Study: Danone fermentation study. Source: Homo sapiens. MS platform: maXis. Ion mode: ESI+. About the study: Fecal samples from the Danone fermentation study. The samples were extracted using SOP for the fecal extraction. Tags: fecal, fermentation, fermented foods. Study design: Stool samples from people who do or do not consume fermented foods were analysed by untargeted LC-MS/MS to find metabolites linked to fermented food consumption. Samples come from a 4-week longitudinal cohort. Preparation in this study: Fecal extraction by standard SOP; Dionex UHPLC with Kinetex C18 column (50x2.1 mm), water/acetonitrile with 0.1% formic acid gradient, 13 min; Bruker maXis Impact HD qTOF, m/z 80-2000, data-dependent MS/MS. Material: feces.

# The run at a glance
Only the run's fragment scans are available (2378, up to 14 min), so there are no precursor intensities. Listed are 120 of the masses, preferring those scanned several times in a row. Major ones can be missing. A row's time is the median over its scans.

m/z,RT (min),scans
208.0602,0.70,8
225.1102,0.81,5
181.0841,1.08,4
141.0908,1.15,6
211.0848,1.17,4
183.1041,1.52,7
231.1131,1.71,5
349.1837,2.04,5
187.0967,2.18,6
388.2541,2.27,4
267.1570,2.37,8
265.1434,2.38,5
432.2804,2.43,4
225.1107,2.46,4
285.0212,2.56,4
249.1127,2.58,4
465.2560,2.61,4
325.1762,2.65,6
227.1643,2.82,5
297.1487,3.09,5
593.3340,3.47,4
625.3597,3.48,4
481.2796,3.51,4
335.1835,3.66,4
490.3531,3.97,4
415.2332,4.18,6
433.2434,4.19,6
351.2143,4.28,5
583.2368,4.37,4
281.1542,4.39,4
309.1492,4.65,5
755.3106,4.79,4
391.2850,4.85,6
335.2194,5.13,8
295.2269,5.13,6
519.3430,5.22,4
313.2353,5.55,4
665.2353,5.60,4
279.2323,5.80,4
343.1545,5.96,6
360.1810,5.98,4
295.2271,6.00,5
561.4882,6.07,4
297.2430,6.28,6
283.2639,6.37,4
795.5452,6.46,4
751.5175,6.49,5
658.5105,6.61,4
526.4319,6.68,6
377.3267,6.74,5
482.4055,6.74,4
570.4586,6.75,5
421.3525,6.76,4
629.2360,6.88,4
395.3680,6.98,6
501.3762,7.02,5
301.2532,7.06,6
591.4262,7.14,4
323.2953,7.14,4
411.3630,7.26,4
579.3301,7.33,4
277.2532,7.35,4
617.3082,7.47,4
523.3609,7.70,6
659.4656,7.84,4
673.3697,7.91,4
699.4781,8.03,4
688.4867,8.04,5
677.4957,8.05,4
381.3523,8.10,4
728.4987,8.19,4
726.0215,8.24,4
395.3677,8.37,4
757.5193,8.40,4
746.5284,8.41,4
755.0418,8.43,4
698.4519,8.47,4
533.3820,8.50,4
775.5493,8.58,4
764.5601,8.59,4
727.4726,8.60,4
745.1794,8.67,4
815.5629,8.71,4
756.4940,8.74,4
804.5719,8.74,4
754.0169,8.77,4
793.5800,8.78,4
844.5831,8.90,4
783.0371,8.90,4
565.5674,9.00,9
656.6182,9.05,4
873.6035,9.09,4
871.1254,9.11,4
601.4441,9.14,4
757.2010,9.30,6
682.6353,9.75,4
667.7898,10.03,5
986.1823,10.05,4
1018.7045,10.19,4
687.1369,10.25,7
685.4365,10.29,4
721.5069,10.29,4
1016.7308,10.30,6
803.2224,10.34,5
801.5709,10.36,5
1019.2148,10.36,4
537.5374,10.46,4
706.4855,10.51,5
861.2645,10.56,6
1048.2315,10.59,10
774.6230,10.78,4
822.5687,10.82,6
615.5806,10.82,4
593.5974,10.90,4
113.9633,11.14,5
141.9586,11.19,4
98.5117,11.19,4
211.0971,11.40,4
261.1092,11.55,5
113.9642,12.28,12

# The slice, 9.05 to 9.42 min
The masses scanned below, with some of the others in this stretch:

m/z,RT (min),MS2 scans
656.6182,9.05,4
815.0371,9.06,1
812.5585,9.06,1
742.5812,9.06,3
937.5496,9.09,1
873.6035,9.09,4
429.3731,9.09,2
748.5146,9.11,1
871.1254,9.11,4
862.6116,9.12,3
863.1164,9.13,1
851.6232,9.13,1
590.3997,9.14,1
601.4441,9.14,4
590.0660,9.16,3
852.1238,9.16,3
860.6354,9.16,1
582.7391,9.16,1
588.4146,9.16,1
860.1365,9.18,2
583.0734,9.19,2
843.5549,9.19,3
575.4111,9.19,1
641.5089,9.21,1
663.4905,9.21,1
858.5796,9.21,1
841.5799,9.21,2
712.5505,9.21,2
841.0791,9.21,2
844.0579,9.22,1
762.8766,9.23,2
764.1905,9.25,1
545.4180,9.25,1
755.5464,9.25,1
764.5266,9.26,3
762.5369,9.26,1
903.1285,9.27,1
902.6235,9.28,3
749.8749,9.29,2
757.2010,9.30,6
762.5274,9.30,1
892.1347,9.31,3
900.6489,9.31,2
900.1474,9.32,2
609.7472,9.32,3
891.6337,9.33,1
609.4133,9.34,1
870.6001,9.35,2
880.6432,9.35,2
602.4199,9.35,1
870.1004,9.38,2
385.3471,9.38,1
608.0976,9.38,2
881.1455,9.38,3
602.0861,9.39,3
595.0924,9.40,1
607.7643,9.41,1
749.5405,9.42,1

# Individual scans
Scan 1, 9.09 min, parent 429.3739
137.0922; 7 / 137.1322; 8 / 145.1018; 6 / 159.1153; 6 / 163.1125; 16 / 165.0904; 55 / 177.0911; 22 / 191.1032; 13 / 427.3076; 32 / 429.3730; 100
Best ion formula, uncertain: C29H49O2+.
Annotated peaks: 137.1322 = C10H17+ | 145.1018 = C11H13+ | 163.1125 = C11H15O+ | 165.0904 = C10H13O2+ | 177.0911 = C11H13O2+ | 429.3730 = C29H49O2+ precursor

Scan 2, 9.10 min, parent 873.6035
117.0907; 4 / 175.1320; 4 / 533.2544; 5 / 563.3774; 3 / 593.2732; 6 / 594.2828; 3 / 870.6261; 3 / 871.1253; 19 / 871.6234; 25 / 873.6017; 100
Fragments with one fitting formula: 117.0907 C6H13O2+.

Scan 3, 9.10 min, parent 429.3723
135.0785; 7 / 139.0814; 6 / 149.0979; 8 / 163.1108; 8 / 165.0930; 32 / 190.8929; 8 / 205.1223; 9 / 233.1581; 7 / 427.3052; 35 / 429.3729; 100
Best ion formula, uncertain: C29H49O2+.

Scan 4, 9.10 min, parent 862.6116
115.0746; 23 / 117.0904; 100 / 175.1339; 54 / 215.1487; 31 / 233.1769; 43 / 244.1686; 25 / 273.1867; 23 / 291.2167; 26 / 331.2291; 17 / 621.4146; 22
Unassigned.

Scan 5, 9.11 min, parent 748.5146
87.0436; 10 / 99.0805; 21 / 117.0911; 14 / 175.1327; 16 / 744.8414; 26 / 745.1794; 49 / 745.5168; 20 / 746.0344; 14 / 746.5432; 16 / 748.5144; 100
Fragments with one fitting formula: 117.0911 C6H13O2+, 99.0805 C6H11O+, 87.0436 C4H7O2+.

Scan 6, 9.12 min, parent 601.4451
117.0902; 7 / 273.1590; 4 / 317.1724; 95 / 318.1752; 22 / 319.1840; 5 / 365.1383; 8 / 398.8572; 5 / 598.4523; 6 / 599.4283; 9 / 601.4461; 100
Best ion formula, uncertain: C37H61O6+. A better scan would help confirm this.

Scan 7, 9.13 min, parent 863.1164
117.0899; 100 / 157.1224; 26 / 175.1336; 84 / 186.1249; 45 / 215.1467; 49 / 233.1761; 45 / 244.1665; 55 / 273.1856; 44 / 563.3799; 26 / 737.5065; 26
Fragments with one fitting formula: 157.1224 C9H17O2+.

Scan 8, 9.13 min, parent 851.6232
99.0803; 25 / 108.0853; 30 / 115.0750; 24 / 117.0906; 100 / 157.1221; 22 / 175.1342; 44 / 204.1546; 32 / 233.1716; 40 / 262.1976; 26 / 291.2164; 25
Fragments with one fitting formula: 157.1221 C9H17O2+, 99.0803 C6H11O+.

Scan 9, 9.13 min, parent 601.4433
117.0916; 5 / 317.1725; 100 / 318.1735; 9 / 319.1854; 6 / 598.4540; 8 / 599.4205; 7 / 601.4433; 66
Best ion formula, uncertain: C37H61O6+. A better scan would help confirm this.

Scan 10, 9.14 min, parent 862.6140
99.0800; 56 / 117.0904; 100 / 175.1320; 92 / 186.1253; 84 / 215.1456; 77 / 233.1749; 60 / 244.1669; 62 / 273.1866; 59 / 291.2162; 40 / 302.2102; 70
No annotation.

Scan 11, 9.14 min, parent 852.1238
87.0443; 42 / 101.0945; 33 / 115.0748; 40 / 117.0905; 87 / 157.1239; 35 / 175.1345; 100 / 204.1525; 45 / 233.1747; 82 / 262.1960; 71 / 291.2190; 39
Fragments with one fitting formula: 87.0443 C4H7O2+.

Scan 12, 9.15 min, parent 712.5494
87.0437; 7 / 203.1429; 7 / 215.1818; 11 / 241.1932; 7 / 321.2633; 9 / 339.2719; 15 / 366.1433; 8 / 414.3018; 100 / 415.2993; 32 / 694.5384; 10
Composition C44H74NO6+; not identified further. A better scan would help confirm this.

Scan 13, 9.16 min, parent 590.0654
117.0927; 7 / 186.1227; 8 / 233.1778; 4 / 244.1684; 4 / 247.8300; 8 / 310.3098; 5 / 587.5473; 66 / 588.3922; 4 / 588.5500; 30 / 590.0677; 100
Likely inorganic or metal-containing ion.

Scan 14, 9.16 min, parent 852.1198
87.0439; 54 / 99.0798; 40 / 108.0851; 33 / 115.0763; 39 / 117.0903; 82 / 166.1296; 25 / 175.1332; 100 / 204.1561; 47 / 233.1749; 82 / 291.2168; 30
Fragments with one fitting formula: 87.0439 C4H7O2+.

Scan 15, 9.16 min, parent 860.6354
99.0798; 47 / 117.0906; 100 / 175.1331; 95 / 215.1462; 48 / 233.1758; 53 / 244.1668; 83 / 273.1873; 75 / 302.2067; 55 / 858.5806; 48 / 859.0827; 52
No confident match or formula.

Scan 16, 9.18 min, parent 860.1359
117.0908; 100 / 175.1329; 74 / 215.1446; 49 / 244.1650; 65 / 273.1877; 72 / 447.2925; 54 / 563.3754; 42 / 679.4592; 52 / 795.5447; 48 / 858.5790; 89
Fragments with one fitting formula: 117.0908 C6H13O2+.

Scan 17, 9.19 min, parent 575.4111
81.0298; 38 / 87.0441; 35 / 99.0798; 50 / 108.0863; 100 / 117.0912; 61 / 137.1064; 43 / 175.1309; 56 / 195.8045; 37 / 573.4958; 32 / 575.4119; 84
Fragments with one fitting formula: 117.0912 C6H13O2+, 87.0441 C4H7O2+.

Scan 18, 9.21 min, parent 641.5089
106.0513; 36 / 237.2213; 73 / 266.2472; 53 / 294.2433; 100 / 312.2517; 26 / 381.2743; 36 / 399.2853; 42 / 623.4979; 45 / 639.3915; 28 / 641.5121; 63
Likely formula C36H68N2O7 ([M+H]+, ion C36H69N2O7+). Class: Carboxylic acids and derivatives.
Annotated peaks: 237.2213 = C16H29O+ | 266.2472 = C17H32NO+ | 294.2433 = C18H32NO2+ | 312.2517 = C18H34NO3+ | 381.2743 = C21H37N2O4+ | 399.2853 = C21H39N2O5+ | 623.4979 = C36H67N2O6+ (H2O lost) | 641.5121 = C36H69N2O7+ precursor
Ranked candidates for C36H68N2O7 [M+H]+: 0.14 Topostin D (D640), CCCCCCCCCCCCCC(CC(=O)NCC(=O)NC(CO)C(=O)O)OC(=O)CCCCCCCCCCCC(C)C | 0.14 CC(C)CCCCCCCCCCCC(=O)OC(CCCCCCCCCCC(C)C)CC(=O)NCC(=O)NC(CO)C(=O)O | 0.04 NAGlySer 15:0/16:0, CCCCCCCCCCCCCCC(=O)OC(CCCCCCCC)CCCCCCC(=O)NCC(=O)NC(CO)C(=O)O | 0.68 none of these

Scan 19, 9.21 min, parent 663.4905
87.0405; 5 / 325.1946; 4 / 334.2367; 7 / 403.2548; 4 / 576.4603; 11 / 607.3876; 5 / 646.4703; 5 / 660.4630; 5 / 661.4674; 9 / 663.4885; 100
Elutes with scan 18, and together they fit one molecule, C36H68N2O7, as [M+H]+ there and [M+Na]+ here. So this ion is probably C36H68N2NaO7+.

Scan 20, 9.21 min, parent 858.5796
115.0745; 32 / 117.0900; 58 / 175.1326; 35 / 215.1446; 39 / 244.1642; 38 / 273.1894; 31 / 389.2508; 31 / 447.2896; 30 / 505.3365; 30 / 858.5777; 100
Unassigned.

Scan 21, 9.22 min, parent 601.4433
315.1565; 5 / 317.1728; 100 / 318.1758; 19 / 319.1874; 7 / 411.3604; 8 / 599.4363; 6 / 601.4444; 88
Best ion formula, uncertain: C37H61O6+. A better scan would help confirm this.

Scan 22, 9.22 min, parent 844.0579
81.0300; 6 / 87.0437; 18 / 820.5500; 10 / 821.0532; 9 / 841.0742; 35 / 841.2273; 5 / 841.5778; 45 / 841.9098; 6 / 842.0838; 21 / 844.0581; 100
Fragments with one fitting formula: 87.0437 C4H7O2+.

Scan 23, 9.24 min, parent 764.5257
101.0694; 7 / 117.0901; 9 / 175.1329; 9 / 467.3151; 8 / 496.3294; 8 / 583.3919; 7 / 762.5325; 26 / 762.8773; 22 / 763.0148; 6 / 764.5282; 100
Unknown.

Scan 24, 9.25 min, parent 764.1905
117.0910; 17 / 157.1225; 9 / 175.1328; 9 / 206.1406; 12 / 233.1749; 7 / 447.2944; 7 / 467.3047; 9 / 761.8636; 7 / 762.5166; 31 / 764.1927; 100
Fragments with one fitting formula: 157.1225 C9H17O2+, 117.0910 C6H13O2+.

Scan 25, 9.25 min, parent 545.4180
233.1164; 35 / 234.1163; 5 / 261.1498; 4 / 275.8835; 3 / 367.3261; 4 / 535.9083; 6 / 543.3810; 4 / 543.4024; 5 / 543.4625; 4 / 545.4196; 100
Best ion formula, uncertain: C34H57O5+. A better scan would help confirm this.
Annotated peaks: 233.1164 = C14H17O3+ | 545.4196 = C34H57O5+ precursor

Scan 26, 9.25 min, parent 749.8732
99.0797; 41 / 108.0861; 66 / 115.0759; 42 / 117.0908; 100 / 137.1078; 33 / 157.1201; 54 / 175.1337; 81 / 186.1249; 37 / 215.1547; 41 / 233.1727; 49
Fragments with one fitting formula: 137.1078 C8H13N2+, 117.0908 C6H13O2+, 115.0759 C6H11O2+.

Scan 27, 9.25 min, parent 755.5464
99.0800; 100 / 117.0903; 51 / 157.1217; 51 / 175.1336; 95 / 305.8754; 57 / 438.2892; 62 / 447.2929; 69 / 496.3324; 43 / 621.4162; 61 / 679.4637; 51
Unknown.

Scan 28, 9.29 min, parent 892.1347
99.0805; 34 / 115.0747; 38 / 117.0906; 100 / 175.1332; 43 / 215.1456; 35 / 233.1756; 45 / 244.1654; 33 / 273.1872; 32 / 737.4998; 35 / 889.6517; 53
Fragments with one fitting formula: 99.0805 C6H11O+.

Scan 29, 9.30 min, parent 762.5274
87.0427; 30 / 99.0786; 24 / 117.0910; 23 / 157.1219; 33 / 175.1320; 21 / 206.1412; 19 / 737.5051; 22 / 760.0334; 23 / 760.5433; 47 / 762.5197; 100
Fragments with one fitting formula: 117.0910 C6H13O2+.

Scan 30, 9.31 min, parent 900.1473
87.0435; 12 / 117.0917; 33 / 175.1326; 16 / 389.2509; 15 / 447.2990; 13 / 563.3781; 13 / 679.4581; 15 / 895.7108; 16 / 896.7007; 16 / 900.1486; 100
Fragments with one fitting formula: 87.0435 C4H7O2+.

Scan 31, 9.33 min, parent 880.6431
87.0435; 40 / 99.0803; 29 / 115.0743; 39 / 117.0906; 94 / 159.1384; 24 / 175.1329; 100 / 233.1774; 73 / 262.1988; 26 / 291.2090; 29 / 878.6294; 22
Fragments with one fitting formula: 159.1384 C9H19O2+, 117.0906 C6H13O2+, 99.0803 C6H11O+, 87.0435 C4H7O2+.

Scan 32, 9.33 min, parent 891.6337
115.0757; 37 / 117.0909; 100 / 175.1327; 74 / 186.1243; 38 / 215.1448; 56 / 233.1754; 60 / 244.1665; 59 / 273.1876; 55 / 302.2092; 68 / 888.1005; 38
Fragments with one fitting formula: 117.0909 C6H13O2+, 115.0757 C6H11O2+.

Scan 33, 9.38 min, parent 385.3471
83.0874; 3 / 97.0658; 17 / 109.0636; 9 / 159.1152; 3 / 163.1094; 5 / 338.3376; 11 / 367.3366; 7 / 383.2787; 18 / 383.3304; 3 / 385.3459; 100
Best ion formula, uncertain: C27H45O+.

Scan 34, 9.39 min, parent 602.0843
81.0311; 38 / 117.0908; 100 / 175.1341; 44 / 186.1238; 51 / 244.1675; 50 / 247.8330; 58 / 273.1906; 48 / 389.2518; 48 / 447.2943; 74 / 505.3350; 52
Fragments with one fitting formula: 117.0908 C6H13O2+.

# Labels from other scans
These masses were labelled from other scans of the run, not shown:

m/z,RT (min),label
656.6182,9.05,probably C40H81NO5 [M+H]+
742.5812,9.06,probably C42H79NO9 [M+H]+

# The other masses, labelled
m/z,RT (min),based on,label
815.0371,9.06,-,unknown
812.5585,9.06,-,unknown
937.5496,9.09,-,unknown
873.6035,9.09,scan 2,unknown
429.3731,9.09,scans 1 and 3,tentatively C29H49O2+
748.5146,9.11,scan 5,unknown
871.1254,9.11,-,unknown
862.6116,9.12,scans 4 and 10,unknown
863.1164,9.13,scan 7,unknown
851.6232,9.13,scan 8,unknown
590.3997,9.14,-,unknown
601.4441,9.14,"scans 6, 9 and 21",tentatively C37H61O6+
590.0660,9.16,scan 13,probably an inorganic or metal-containing ion
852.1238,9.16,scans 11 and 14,unknown
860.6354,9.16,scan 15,unknown
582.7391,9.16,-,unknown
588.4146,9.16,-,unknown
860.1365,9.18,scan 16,unknown
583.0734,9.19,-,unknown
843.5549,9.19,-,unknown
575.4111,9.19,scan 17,unknown
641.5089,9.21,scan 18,probably C36H68N2O7 [M+H]+
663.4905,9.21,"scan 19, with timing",probably [M+Na]+ of the molecule that gives 641.5089 (C36H68N2O7)
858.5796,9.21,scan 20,unknown
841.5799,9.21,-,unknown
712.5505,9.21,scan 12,probably C44H74NO6+
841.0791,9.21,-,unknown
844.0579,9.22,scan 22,unknown
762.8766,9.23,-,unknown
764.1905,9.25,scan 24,unknown
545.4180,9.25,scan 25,tentatively C34H57O5+
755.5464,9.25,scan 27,unknown
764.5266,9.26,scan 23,unknown
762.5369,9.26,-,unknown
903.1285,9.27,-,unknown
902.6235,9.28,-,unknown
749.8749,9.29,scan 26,unknown
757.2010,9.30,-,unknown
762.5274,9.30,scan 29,unknown
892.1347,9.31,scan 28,unknown
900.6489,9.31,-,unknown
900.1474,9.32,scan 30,unknown
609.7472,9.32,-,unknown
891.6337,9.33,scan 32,unknown
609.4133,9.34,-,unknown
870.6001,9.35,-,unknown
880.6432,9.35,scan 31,unknown
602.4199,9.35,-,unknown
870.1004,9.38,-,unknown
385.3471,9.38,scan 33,tentatively C27H45O+
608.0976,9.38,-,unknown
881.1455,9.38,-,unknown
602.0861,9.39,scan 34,unknown
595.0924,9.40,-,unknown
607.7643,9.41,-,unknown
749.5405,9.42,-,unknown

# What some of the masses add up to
- At 9.21 min, 2 masses probably come from one molecule, C36H68N2O7: 641.5089 [M+H]+ and 663.4905 [M+Na]+.